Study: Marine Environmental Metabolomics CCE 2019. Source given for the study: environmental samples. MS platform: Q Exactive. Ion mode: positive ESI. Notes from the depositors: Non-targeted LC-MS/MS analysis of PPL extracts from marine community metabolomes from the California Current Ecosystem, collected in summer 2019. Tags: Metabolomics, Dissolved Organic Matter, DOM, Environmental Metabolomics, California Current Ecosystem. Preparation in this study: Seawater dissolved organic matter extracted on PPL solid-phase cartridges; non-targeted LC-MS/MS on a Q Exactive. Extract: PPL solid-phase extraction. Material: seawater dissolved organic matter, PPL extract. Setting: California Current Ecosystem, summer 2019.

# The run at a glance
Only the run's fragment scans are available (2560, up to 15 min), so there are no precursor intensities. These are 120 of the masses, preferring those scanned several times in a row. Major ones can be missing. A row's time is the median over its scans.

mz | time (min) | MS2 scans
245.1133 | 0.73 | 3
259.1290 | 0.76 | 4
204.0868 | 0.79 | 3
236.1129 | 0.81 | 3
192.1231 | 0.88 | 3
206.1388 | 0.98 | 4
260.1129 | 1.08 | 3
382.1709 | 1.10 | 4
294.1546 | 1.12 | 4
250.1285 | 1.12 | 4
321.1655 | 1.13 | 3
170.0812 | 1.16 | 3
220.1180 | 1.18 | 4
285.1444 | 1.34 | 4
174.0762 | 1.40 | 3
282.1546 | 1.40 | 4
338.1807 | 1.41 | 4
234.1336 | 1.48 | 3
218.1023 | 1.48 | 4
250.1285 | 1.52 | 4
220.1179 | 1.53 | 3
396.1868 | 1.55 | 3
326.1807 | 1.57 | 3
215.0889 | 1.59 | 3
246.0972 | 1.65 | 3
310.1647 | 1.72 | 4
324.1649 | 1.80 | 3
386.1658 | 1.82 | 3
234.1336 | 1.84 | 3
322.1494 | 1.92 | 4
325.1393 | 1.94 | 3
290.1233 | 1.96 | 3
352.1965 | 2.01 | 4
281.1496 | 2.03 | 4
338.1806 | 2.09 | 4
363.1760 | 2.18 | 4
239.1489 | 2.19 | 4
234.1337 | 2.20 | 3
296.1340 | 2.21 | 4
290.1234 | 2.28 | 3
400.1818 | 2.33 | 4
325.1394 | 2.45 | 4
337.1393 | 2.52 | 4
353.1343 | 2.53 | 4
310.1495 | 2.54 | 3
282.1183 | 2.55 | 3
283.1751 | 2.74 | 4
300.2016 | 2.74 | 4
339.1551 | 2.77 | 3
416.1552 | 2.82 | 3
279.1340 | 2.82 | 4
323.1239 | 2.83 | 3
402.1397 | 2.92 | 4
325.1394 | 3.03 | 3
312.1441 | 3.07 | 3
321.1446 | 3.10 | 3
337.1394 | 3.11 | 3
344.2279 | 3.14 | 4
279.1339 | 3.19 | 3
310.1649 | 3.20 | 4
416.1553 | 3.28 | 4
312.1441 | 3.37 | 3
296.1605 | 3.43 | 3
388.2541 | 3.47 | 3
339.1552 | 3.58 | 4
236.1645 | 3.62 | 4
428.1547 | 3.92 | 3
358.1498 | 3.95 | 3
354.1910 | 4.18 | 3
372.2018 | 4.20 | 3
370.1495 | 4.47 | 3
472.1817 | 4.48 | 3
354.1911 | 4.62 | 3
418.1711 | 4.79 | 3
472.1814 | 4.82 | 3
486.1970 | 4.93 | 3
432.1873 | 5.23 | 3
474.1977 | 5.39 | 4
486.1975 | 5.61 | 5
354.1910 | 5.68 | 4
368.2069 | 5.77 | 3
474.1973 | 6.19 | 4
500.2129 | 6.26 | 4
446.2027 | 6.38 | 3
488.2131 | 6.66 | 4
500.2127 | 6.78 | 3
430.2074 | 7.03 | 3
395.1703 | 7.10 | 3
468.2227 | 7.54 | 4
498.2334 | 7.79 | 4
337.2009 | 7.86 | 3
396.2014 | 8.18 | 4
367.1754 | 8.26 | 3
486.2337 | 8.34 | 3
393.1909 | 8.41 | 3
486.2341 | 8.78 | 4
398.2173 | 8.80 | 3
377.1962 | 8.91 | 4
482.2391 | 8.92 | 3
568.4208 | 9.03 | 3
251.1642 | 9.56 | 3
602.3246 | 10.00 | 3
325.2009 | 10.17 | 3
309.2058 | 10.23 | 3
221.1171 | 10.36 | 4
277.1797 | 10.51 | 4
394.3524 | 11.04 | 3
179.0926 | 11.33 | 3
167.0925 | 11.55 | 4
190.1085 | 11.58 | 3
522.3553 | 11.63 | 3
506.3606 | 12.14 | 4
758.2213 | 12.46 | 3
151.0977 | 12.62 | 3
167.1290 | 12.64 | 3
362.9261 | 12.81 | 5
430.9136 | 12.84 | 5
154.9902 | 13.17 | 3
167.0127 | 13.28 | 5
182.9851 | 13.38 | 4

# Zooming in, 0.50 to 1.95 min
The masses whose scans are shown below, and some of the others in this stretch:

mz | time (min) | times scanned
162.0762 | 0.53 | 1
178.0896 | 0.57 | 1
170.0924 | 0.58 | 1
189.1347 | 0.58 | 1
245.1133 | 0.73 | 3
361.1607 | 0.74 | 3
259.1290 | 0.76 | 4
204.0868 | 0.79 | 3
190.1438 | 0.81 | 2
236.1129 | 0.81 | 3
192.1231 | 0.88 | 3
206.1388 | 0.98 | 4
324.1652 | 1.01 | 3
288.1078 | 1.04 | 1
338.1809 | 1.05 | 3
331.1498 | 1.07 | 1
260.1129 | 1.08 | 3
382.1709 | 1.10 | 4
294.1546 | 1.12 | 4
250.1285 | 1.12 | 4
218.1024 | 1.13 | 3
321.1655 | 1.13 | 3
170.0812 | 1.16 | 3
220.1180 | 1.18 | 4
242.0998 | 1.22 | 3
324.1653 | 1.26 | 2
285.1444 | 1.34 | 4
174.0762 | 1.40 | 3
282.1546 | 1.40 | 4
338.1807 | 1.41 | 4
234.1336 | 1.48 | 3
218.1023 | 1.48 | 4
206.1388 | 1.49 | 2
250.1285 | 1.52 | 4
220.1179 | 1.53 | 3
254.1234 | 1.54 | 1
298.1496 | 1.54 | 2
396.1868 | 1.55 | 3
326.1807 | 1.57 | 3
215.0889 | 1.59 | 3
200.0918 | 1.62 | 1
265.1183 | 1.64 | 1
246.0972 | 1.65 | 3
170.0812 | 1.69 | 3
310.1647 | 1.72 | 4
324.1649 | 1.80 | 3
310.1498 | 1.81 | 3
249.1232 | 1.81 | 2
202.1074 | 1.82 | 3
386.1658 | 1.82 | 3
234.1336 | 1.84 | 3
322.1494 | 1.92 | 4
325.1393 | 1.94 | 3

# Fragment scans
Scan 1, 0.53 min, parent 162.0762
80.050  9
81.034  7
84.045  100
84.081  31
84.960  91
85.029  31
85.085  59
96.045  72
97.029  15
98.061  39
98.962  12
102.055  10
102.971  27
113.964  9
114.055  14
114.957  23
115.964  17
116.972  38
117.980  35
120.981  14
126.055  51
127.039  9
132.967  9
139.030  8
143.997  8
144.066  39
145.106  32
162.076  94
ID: Ion formula C6H12NO4+; adduct and structure open. Class: Organooxygen compounds.
Assigned peaks: 80.050 C5H6N+; 81.034 C5H5O+; 84.045 C4H6NO+ (C2H6O3 lost); 84.081 C5H10N+ (CH2O4 lost); 85.029 C4H5O2+ (C2H7NO2 lost); 96.045 C5H6NO+; 97.029 C5H5O2+; 98.061 C5H8NO+ (CH2O2 + H2O lost); 102.055 C4H8NO2+ (C2H4O2 lost); 114.055 C5H8NO2+ (CH4O2 lost); 126.055 C6H8NO2+ (2 H2O lost); 127.039 C6H7O3+ (H2O + NH3 lost); 144.066 C6H10NO3+ (H2O lost); 162.076 C6H12NO4+ (precursor)

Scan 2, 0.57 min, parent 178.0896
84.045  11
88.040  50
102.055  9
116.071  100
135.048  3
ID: Ion formula C7H16NO2S+; adduct and structure open.
Assigned peaks: 84.045 C4H6NO+; 88.040 C3H6NO2+ (C4H10S lost); 102.055 C4H8NO2+ (C3H8S lost); 116.071 C5H10NO2+ (C2H6S lost)
Candidates for C7H16NO2S [M]+, with the chance of each: (3-amino-4-methoxy-4-oxobutyl)-dimethylsulfanium, COC(=O)C(N)CC[S+](C)C, p=31%; none of these, p=69%

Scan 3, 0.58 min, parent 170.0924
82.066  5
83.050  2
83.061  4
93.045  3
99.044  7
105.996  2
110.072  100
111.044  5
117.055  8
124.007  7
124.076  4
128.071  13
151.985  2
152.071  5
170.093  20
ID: C7H12N3O2+; most likely C7H11N3O2 as [M+H]+. No structure assigned.
Assigned peaks: 82.066 C5H8N+ (C2H4N2O2 lost); 83.061 C4H7N2+ (C3H5NO2 lost); 99.044 C5H7O2+ (C2H5N3 lost); 110.072 C5H8N3+ (C2H4O2 lost); 111.044 C6H7O2+ (CH5N3 lost); 128.071 C6H10NO2+ (CH2N2 lost); 170.093 C7H12N3O2+ (precursor)
Candidates for C7H11N3O2 [M+H]+, with the chance of each: Histidine methyl ester, COC(=O)C(N)Cc1c[nH]cn1, p=7%; CC(=O)OC(N)Cc1cnc[nH]1 (in silico), p=5%; none of these, p=88%

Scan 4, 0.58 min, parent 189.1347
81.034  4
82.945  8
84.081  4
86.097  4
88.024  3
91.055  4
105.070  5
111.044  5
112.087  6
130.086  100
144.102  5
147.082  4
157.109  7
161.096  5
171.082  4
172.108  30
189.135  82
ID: C7H17N4O2+; most likely C7H16N4O2 as [M+H]+. No structure assigned.
Assigned peaks: 81.034 C5H5O+; 86.097 C5H12N+ (C2H5N3O2 lost); 112.087 C5H10N3+ (C2H7NO2 lost); 130.086 C6H12NO2+ (CH5N3 lost); 157.109 C6H13N4O+ (CH4O lost); 172.108 C7H14N3O2+ (NH3 lost); 189.135 C7H17N4O2+ (precursor)
Candidates for C7H16N4O2 [M+H]+, with the chance of each: Arginine methyl ester, COC(=O)C(N)CCCN=C(N)N, p=29%; none of these, p=71%

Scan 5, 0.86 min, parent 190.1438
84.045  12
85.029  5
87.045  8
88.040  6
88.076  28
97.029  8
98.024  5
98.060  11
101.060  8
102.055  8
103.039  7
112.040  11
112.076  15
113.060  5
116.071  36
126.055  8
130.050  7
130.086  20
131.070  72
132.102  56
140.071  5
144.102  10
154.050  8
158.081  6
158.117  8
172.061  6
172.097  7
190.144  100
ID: Ion formula C9H20NO3+; adduct and structure open.
Assigned peaks: 84.045 C4H6NO+; 85.029 C4H5O2+; 87.045 C4H7O2+ (C5H13NO lost); 88.040 C3H6NO2+ (C6H14O lost); 88.076 C4H10NO+ (C5H10O2 lost); 97.029 C5H5O2+; 98.060 C5H8NO+; 101.060 C5H9O2+ (C4H11NO lost); 102.055 C4H8NO2+ (C5H12O lost); 103.039 C4H7O3+ (C5H13N lost); 112.076 C6H10NO+; 113.060 C6H9O2+; 116.071 C5H10NO2+ (C4H10O lost); 130.086 C6H12NO2+ (C3H8O lost); 131.070 C6H11O3+ (C3H9N lost); 132.102 C6H14NO2+ (C3H6O lost); 144.102 C7H14NO2+ (C2H6O lost); 158.117 C8H16NO2+ (CH4O lost); 190.144 C9H20NO3+ (precursor)
Candidates for C9H20NO3 [M]+, with the chance of each: [(2R)-4-ethoxy-2-hydroxy-4-oxobutyl]-trimethylazanium, CCOC(=O)CC(O)C[N+](C)(C)C, p=9%; CC(O)CC(=O)OCC[N+](C)(C)C (in silico), p=6%; C[N+](C)(C)CCCC(=O)OCCO (in silico), p=3%; none of these, p=82%

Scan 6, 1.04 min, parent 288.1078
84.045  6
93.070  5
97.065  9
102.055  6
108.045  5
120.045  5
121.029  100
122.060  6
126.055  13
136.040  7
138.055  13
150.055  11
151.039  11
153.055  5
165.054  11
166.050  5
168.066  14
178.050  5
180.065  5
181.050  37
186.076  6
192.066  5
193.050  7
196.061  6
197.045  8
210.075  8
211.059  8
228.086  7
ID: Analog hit: N-acetylneuraminate | CC(O)=NC1C(O)CC(O)(C(=O)O)OC1C(O)C(O)CO | [M+H-2H2O]+ | delta +14.0157 | +CH2. That gives C12H18NO7+. Treat the relationship as a lead only.
Assigned peaks: 84.045 C4H6NO+; 108.045 C6H6NO+ (C6H12O6 lost); 120.045 C7H6NO+ (C5H12O6 lost); 121.029 C7H5O2+ (C5H13NO5 lost); 122.060 C7H8NO+ (C5H10O6 lost); 126.055 C6H8NO2+ (C6H10O5 lost); 136.040 C7H6NO2+ (C5H12O5 lost); 138.055 C7H8NO2+ (C5H10O5 lost); 150.055 C8H8NO2+ (C4H10O5 lost); 151.039 C8H7O3+ (C4H11NO4 lost); 165.054 C9H9O3+ (C3H9NO4 lost); 166.050 C8H8NO3+ (C4H10O4 lost); 168.066 C8H10NO3+ (C4H8O4 lost); 178.050 C9H8NO3+; 180.065 C9H10NO3+ (C3H8O4 lost); 181.050 C9H9O4+ (C3H9NO3 lost); 186.076 C8H12NO4+ (C4H6O3 lost); 192.066 C10H10NO3+; 193.050 C10H9O4+; 196.061 C9H10NO4+ (C3H8O3 lost); 197.045 C9H9O5+ (C3H9NO2 lost)

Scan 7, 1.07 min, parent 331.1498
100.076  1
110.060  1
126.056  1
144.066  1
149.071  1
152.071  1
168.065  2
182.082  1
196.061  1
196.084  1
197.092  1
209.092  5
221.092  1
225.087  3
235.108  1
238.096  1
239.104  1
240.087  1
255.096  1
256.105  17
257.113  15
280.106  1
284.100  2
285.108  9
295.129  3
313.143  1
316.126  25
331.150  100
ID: C14H23N2O7+; most likely C14H22N2O7 as [M+H]+. No structure assigned. Class: Carboxylic acids and derivatives.
Assigned peaks: 110.060 C6H8NO+; 144.066 C6H10NO3+ (C8H13NO4 lost); 149.071 C8H9N2O+ (C6H14O6 lost); 168.065 C8H10NO3+ (C6H13NO4 lost); 196.061 C9H10NO4+ (C5H13NO3 lost); 197.092 C9H13N2O3+ (C5H10O4 lost); 209.092 C10H13N2O3+ (C4H10O4 lost); 221.092 C11H13N2O3+; 225.087 C10H13N2O4+ (C4H10O3 lost); 235.108 C12H15N2O3+; 240.087 C11H14NO5+ (C3H9NO2 lost); 256.105 C11H16N2O5+•; 257.113 C11H17N2O5+ (C3H6O2 lost); 285.108 C12H17N2O6+ (C2H6O lost); 295.129 C14H19N2O5+ (2 H2O lost); 316.126 C13H20N2O7+•; 331.150 C14H23N2O7+ (precursor)

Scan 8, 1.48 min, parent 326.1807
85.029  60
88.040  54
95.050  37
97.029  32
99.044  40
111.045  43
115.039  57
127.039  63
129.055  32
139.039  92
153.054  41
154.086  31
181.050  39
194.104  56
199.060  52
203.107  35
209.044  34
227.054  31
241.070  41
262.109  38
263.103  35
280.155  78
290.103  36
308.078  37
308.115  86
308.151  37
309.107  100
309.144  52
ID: Best ion formula, uncertain: C13H28NO8+. Another ion of the same compound would help confirm this.

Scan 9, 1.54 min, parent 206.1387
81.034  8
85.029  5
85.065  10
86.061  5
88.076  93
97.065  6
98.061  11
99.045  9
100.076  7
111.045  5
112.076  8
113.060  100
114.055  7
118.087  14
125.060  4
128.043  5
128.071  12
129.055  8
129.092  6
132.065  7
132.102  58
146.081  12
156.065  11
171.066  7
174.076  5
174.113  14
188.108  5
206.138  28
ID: Ion formula C9H20NO4+; adduct and structure open.
Assigned peaks: 81.034 C5H5O+; 85.029 C4H5O2+; 85.065 C5H9O+ (C4H11NO3 lost); 86.061 C4H8NO+ (C5H12O3 lost); 88.076 C4H10NO+ (C5H10O3 lost); 97.065 C6H9O+; 98.061 C5H8NO+; 99.045 C5H7O2+; 100.076 C5H10NO+ (C4H10O3 lost); 111.045 C6H7O2+; 112.076 C6H10NO+; 113.060 C6H9O2+; 118.087 C5H12NO2+ (C4H8O2 lost); 125.060 C7H9O2+; 128.071 C6H10NO2+; 129.055 C6H9O3+; 129.092 C7H13O2+ (C2H7NO2 lost); 132.065 C5H10NO3+ (C4H10O lost); 132.102 C6H14NO2+ (C3H6O2 lost); 146.081 C6H12NO3+ (C3H8O lost); 174.113 C8H16NO3+ (CH4O lost); 206.138 C9H20NO4+ (precursor)

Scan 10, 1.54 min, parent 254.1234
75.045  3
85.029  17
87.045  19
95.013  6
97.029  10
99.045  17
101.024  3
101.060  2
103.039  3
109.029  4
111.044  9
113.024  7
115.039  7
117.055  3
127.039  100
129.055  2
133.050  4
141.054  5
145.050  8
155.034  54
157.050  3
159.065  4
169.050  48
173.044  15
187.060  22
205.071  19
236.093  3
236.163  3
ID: C9H20NO7+; most likely C9H16O7 as [M+NH4]+. No structure assigned.
Assigned peaks: 85.029 C4H5O2+; 87.045 C4H7O2+ (C5H13NO5 lost); 95.013 C5H3O2+; 97.029 C5H5O2+; 99.045 C5H7O2+; 109.029 C6H5O2+; 111.044 C6H7O2+; 113.024 C5H5O3+; 115.039 C5H7O3+; 127.039 C6H7O3+; 141.054 C7H9O3+; 145.050 C6H9O4+; 155.034 C7H7O4+; 169.050 C8H9O4+; 173.044 C7H9O5+; 187.060 C8H11O5+; 205.071 C8H13O6+

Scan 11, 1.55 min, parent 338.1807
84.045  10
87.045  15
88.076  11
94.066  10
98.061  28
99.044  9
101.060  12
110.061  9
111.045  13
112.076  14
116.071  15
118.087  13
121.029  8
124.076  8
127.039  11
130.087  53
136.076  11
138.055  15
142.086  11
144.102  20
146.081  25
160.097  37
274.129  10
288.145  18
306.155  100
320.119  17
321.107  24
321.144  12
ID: C14H28NO8+; most likely C14H27NO8 as [M+H]+. No structure assigned. Class: Organooxygen compounds.
Assigned peaks: 84.045 C4H6NO+; 87.045 C4H7O2+; 88.076 C4H10NO+; 94.066 C6H8N+; 98.061 C5H8NO+; 99.044 C5H7O2+; 101.060 C5H9O2+; 110.061 C6H8NO+; 111.045 C6H7O2+; 112.076 C6H10NO+; 116.071 C5H10NO2+; 118.087 C5H12NO2+; 121.029 C7H5O2+; 124.076 C7H10NO+; 127.039 C6H7O3+; 130.087 C6H12NO2+; 136.076 C8H10NO+; 138.055 C7H8NO2+; 142.086 C7H12NO2+ (C7H16O6 lost); 144.102 C7H14NO2+ (C7H14O6 lost); 146.081 C6H12NO3+ (C8H16O5 lost); 160.097 C7H14NO3+ (C7H14O5 lost); 274.129 C12H20NO6+; 288.145 C13H22NO6+; 306.155 C13H24NO7+ (CH4O lost)

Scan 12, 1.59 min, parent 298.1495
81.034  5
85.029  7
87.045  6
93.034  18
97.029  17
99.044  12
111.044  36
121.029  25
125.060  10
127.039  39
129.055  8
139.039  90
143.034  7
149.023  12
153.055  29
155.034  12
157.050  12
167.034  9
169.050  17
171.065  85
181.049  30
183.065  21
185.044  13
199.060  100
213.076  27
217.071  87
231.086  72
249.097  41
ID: C11H24NO8+; most likely C11H20O8 as [M+NH4]+. No structure assigned.
Assigned peaks: 81.034 C5H5O+; 85.029 C4H5O2+; 87.045 C4H7O2+; 93.034 C6H5O+; 97.029 C5H5O2+; 99.044 C5H7O2+; 111.044 C6H7O2+; 121.029 C7H5O2+; 125.060 C7H9O2+; 127.039 C6H7O3+; 129.055 C6H9O3+; 139.039 C7H7O3+; 143.034 C6H7O4+; 149.023 C8H5O3+; 153.055 C8H9O3+; 155.034 C7H7O4+; 157.050 C7H9O4+; 167.034 C8H7O4+; 169.050 C8H9O4+; 171.065 C8H11O4+; 181.049 C9H9O4+; 183.065 C9H11O4+; 185.044 C8H9O5+; 199.060 C9H11O5+; 213.076 C10H13O5+; 217.071 C9H13O6+; 231.086 C10H15O6+; 249.097 C10H17O7+

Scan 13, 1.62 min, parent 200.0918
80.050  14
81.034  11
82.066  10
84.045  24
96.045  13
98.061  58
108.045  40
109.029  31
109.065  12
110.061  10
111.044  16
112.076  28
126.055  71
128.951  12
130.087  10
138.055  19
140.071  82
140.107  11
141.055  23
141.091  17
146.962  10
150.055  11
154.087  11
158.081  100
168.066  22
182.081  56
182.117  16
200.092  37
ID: Ion formula C9H14NO4+; adduct and structure open.
Assigned peaks: 80.050 C5H6N+ (C4H8O4 lost); 81.034 C5H5O+ (C4H9NO3 lost); 82.066 C5H8N+ (C4H6O4 lost); 84.045 C4H6NO+ (C5H8O3 lost); 96.045 C5H6NO+ (C4H8O3 lost); 98.061 C5H8NO+ (C4H6O3 lost); 108.045 C6H6NO+ (C3H8O3 lost); 109.029 C6H5O2+ (C3H9NO2 lost); 109.065 C7H9O+ (C2H5NO3 lost); 110.061 C6H8NO+ (C3H6O3 lost); 111.044 C6H7O2+ (C3H7NO2 lost); 112.076 C6H10NO+ (C3H4O3 lost); 126.055 C6H8NO2+ (C3H6O2 lost); 130.087 C6H12NO2+ (C3H2O2 lost); 138.055 C7H8NO2+ (C2H6O2 lost); 140.071 C7H10NO2+ (C2H4O2 lost); 141.055 C7H9O3+ (C2H5NO lost); 141.091 C8H13O2+ (CHNO2 lost); 150.055 C8H8NO2+; 154.087 C8H12NO2+ (CH2O2 lost); 158.081 C7H12NO3+ (C2H2O lost); 168.066 C8H10NO3+ (CH4O lost); 182.081 C9H12NO3+ (H2O lost); 200.092 C9H14NO4+ (precursor)

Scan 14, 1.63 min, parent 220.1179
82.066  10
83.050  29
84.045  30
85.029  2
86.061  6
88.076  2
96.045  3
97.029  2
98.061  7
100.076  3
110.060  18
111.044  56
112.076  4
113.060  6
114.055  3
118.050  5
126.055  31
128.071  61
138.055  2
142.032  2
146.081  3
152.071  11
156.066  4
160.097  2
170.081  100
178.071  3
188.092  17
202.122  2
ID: Ion formula C9H18NO5+; adduct and structure open. Class: Organooxygen compounds.
Assigned peaks: 82.066 C5H8N+ (C4H10O5 lost); 83.050 C5H7O+ (C4H11NO4 lost); 84.045 C4H6NO+ (C5H12O4 lost); 86.061 C4H8NO+ (C5H10O4 lost); 98.061 C5H8NO+ (C4H10O4 lost); 110.060 C6H8NO+; 111.044 C6H7O2+; 112.076 C6H10NO+ (C3H8O4 lost); 113.060 C6H9O2+ (C3H9NO3 lost); 118.050 C4H8NO3+ (C5H10O2 lost); 126.055 C6H8NO2+; 128.071 C6H10NO2+ (C3H8O3 lost); 152.071 C8H10NO2+; 156.066 C7H10NO3+; 170.081 C8H12NO3+; 188.092 C8H14NO4+ (CH4O lost)

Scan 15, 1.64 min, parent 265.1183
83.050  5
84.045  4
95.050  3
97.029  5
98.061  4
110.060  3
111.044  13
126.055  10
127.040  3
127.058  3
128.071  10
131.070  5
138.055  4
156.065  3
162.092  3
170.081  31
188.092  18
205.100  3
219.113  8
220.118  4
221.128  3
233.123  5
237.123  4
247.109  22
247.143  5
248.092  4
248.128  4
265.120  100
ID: Ion formula C13H17N2O4+; adduct and structure open.
Assigned peaks: 83.050 C5H7O+ (C8H10N2O3 lost); 84.045 C4H6NO+ (C9H11NO3 lost); 95.050 C6H7O+ (C7H10N2O3 lost); 97.029 C5H5O2+ (C8H12N2O2 lost); 98.061 C5H8NO+ (C8H9NO3 lost); 110.060 C6H8NO+ (C7H9NO3 lost); 111.044 C6H7O2+ (C7H10N2O2 lost); 126.055 C6H8NO2+ (C7H9NO2 lost); 127.040 C6H7O3+ (C7H10N2O lost); 128.071 C6H10NO2+ (C7H7NO2 lost); 131.070 C6H11O3+ (C7H6N2O lost); 138.055 C7H8NO2+ (C6H9NO2 lost); 156.065 C7H10NO3+ (C6H7NO lost); 162.092 C10H12NO+ (C3H5NO3 lost); 170.081 C8H12NO3+ (C5H5NO lost); 188.092 C8H14NO4+ (C5H3N lost); 219.113 C12H15N2O2+ (CH2O2 lost); 237.123 C12H17N2O3+ (CO lost); 247.109 C13H15N2O3+ (H2O lost); 248.092 C13H14NO4+ (NH3 lost); 265.120 C13H17N2O4+ (precursor)

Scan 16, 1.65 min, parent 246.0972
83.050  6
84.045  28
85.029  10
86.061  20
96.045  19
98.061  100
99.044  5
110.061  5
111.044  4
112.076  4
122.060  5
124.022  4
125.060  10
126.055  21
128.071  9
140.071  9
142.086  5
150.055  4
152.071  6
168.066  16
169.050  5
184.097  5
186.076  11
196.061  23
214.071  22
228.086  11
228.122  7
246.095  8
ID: Ion formula C10H16NO6+; adduct and structure open.
Assigned peaks: 83.050 C5H7O+ (C5H9NO5 lost); 84.045 C4H6NO+ (C6H10O5 lost); 85.029 C4H5O2+ (C6H11NO4 lost); 86.061 C4H8NO+ (C6H8O5 lost); 96.045 C5H6NO+ (C5H10O5 lost); 98.061 C5H8NO+ (C5H8O5 lost); 99.044 C5H7O2+ (C5H9NO4 lost); 110.061 C6H8NO+ (C4H8O5 lost); 111.044 C6H7O2+ (C4H9NO4 lost); 112.076 C6H10NO+ (C4H6O5 lost); 122.060 C7H8NO+ (C3H8O5 lost); 125.060 C7H9O2+ (C3H7NO4 lost); 126.055 C6H8NO2+ (C4H8O4 lost); 128.071 C6H10NO2+ (C4H6O4 lost); 140.071 C7H10NO2+ (C3H6O4 lost); 142.086 C7H12NO2+ (C3H4O4 lost); 150.055 C8H8NO2+; 152.071 C8H10NO2+ (C2H6O4 lost); 168.066 C8H10NO3+ (C2H6O3 lost); 169.050 C8H9O4+ (C2H7NO2 lost); 184.097 C9H14NO3+ (CH2O3 lost); 186.076 C8H12NO4+ (C2H4O2 lost); 196.061 C9H10NO4+; 214.071 C9H12NO5+ (CH4O lost); 246.095 C10H16NO6+ (precursor)

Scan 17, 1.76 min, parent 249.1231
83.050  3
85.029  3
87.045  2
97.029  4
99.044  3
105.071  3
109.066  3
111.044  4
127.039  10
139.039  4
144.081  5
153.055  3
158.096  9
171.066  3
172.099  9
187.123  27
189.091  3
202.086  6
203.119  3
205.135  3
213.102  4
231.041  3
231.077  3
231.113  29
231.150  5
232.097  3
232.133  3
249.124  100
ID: Ion formula C13H17N2O3+; adduct and structure open.
Assigned peaks: 83.050 C5H7O+ (C8H10N2O2 lost); 85.029 C4H5O2+ (C9H12N2O lost); 87.045 C4H7O2+ (C9H10N2O lost); 97.029 C5H5O2+ (C8H12N2O lost); 99.044 C5H7O2+ (C8H10N2O lost); 105.071 C8H9+ (C5H8N2O3 lost); 109.066 C7H9O+ (C6H8N2O2 lost); 111.044 C6H7O2+ (C7H10N2O lost); 127.039 C6H7O3+ (C7H10N2 lost); 139.039 C7H7O3+ (C6H10N2 lost); 144.081 C10H10N+ (C3H7NO3 lost); 153.055 C8H9O3+ (C5H8N2 lost); 158.096 C11H12N+ (C2H5NO3 lost); 187.123 C12H15N2+ (CH2O3 lost); 189.091 C12H13O2+ (CH4N2O lost); 202.086 C12H12NO2+ (CH5NO lost); 203.119 C12H15N2O+ (CH2O2 lost); 205.135 C12H17N2O+ (CO2 lost); 213.102 C13H13N2O+ (2 H2O lost); 231.113 C13H15N2O2+ (H2O lost); 232.097 C13H14NO3+ (NH3 lost); 249.124 C13H17N2O3+ (precursor)

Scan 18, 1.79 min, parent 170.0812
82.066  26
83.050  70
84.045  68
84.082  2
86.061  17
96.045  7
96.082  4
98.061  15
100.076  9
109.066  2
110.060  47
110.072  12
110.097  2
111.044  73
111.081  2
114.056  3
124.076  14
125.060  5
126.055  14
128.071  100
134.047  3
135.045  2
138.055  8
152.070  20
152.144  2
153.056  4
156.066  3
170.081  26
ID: Ion formula C8H12NO3+; adduct and structure open. Possibly formed in the source.
Assigned peaks: 82.066 C5H8N+ (C3H4O3 lost); 83.050 C5H7O+ (C3H5NO2 lost); 84.045 C4H6NO+ (C4H6O2 lost); 86.061 C4H8NO+ (C4H4O2 lost); 96.045 C5H6NO+ (C3H6O2 lost); 96.082 C6H10N+ (C2H2O3 lost); 98.061 C5H8NO+ (C3H4O2 lost); 100.076 C5H10NO+ (C3H2O2 lost); 110.060 C6H8NO+ (C2H4O2 lost); 111.044 C6H7O2+ (C2H5NO lost); 124.076 C7H10NO+ (CH2O2 lost); 125.060 C7H9O2+ (CH3NO lost); 126.055 C6H8NO2+ (C2H4O lost); 128.071 C6H10NO2+ (C2H2O lost); 138.055 C7H8NO2+ (CH4O lost); 152.070 C8H10NO2+ (H2O lost); 170.081 C8H12NO3+ (precursor)

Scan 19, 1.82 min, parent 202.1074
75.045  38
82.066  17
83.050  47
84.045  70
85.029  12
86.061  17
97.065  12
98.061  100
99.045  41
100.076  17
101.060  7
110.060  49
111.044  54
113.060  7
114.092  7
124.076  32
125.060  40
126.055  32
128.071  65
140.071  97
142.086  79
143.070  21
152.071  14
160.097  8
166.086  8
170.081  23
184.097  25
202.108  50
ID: Ion formula C9H16NO4+; adduct and structure open. Possibly formed in the source.
Assigned peaks: 75.045 C3H7O2+ (C6H9NO2 lost); 82.066 C5H8N+ (C4H8O4 lost); 83.050 C5H7O+ (C4H9NO3 lost); 84.045 C4H6NO+ (C5H10O3 lost); 85.029 C4H5O2+ (C5H11NO2 lost); 86.061 C4H8NO+ (C5H8O3 lost); 97.065 C6H9O+ (C3H7NO3 lost); 98.061 C5H8NO+ (C4H8O3 lost); 99.045 C5H7O2+ (C4H9NO2 lost); 100.076 C5H10NO+ (C4H6O3 lost); 101.060 C5H9O2+ (C4H7NO2 lost); 110.060 C6H8NO+ (C3H8O3 lost); 111.044 C6H7O2+ (C3H9NO2 lost); 113.060 C6H9O2+ (C3H7NO2 lost); 114.092 C6H12NO+ (C3H4O3 lost); 124.076 C7H10NO+ (C2H6O3 lost); 125.060 C7H9O2+ (C2H7NO2 lost); 126.055 C6H8NO2+ (C3H8O2 lost); 128.071 C6H10NO2+ (C3H6O2 lost); 140.071 C7H10NO2+ (C2H6O2 lost); 142.086 C7H12NO2+ (C2H4O2 lost); 143.070 C7H11O3+ (C2H5NO lost); 152.071 C8H10NO2+; 160.097 C7H14NO3+ (C2H2O lost); 166.086 C9H12NO2+ (2 H2O lost); 170.081 C8H12NO3+ (CH4O lost); 184.097 C9H14NO3+ (H2O lost); 202.108 C9H16NO4+ (precursor)

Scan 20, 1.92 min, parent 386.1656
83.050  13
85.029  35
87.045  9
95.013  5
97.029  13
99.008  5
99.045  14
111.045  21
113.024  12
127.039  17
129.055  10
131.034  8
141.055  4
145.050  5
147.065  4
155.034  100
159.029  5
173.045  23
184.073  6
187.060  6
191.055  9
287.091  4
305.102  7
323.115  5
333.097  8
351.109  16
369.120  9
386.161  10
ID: C14H28NO11+; most likely C14H24O11 as [M+NH4]+. No structure assigned. Class: Organooxygen compounds.
Assigned peaks: 83.050 C5H7O+; 85.029 C4H5O2+; 87.045 C4H7O2+; 95.013 C5H3O2+; 97.029 C5H5O2+; 99.008 C4H3O3+; 99.045 C5H7O2+; 111.045 C6H7O2+; 113.024 C5H5O3+; 127.039 C6H7O3+; 129.055 C6H9O3+; 131.034 C5H7O4+; 141.055 C7H9O3+; 145.050 C6H9O4+; 155.034 C7H7O4+; 159.029 C6H7O5+; 173.045 C7H9O5+; 187.060 C8H11O5+; 191.055 C7H11O6+ (C7H17NO5 lost)

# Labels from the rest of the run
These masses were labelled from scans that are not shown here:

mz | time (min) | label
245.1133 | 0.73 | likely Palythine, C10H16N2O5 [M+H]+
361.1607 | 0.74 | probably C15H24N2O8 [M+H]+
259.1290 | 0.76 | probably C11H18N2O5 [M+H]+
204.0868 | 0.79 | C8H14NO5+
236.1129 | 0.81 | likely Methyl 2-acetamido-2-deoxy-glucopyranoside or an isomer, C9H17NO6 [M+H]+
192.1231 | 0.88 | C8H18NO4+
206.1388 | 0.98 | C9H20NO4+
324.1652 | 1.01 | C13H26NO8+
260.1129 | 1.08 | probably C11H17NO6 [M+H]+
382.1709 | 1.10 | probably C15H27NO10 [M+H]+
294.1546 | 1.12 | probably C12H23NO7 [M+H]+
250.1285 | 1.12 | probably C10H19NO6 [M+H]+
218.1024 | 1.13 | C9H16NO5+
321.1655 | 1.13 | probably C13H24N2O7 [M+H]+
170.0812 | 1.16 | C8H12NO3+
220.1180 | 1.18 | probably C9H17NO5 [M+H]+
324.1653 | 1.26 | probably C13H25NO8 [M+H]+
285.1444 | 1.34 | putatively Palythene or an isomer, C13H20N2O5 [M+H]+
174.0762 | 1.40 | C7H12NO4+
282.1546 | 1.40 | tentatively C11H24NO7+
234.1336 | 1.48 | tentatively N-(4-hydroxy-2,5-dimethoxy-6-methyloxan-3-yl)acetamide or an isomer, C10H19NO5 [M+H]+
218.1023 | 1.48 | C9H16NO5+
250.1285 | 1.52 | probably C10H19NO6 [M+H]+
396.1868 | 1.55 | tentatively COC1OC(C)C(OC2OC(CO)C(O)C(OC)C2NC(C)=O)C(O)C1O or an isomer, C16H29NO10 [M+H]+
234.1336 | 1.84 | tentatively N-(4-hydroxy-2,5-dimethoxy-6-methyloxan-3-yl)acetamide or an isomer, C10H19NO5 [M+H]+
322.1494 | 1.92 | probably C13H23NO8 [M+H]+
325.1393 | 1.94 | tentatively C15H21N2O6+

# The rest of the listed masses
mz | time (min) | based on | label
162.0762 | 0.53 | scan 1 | C6H12NO4+
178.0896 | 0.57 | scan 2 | C7H16NO2S+
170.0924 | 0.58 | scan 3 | probably C7H11N3O2 [M+H]+
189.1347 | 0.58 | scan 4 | probably C7H16N4O2 [M+H]+
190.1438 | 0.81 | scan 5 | C9H20NO3+
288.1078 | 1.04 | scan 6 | C12H18NO7+
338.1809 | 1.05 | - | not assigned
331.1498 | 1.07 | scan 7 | probably C14H22N2O7 [M+H]+
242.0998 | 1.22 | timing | probably [M+Na]+ of the molecule that gives 220.1180 (C9H17NO5)
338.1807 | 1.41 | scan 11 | probably C14H27NO8 [M+H]+
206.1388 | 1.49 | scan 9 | C9H20NO4+
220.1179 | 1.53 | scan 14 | C9H18NO5+
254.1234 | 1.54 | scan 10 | probably C9H16O7 [M+NH4]+
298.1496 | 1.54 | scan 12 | probably C11H20O8 [M+NH4]+
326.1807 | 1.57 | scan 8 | tentatively C13H28NO8+
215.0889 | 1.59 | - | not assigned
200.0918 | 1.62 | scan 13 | C9H14NO4+
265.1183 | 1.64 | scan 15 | C13H17N2O4+
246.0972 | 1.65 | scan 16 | C10H16NO6+
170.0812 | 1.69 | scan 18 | C8H12NO3+
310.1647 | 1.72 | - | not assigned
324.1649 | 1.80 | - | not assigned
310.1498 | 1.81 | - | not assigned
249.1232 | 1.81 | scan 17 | C13H17N2O3+
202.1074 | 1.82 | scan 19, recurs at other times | C9H16NO4+ (perhaps background, or a peak's tail)
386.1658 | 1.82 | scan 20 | probably C14H24O11 [M+NH4]+

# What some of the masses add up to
- At 1.18 min, 2 masses probably come from one molecule, C9H17NO5: 220.1180 [M+H]+ and 242.0998 [M+Na]+.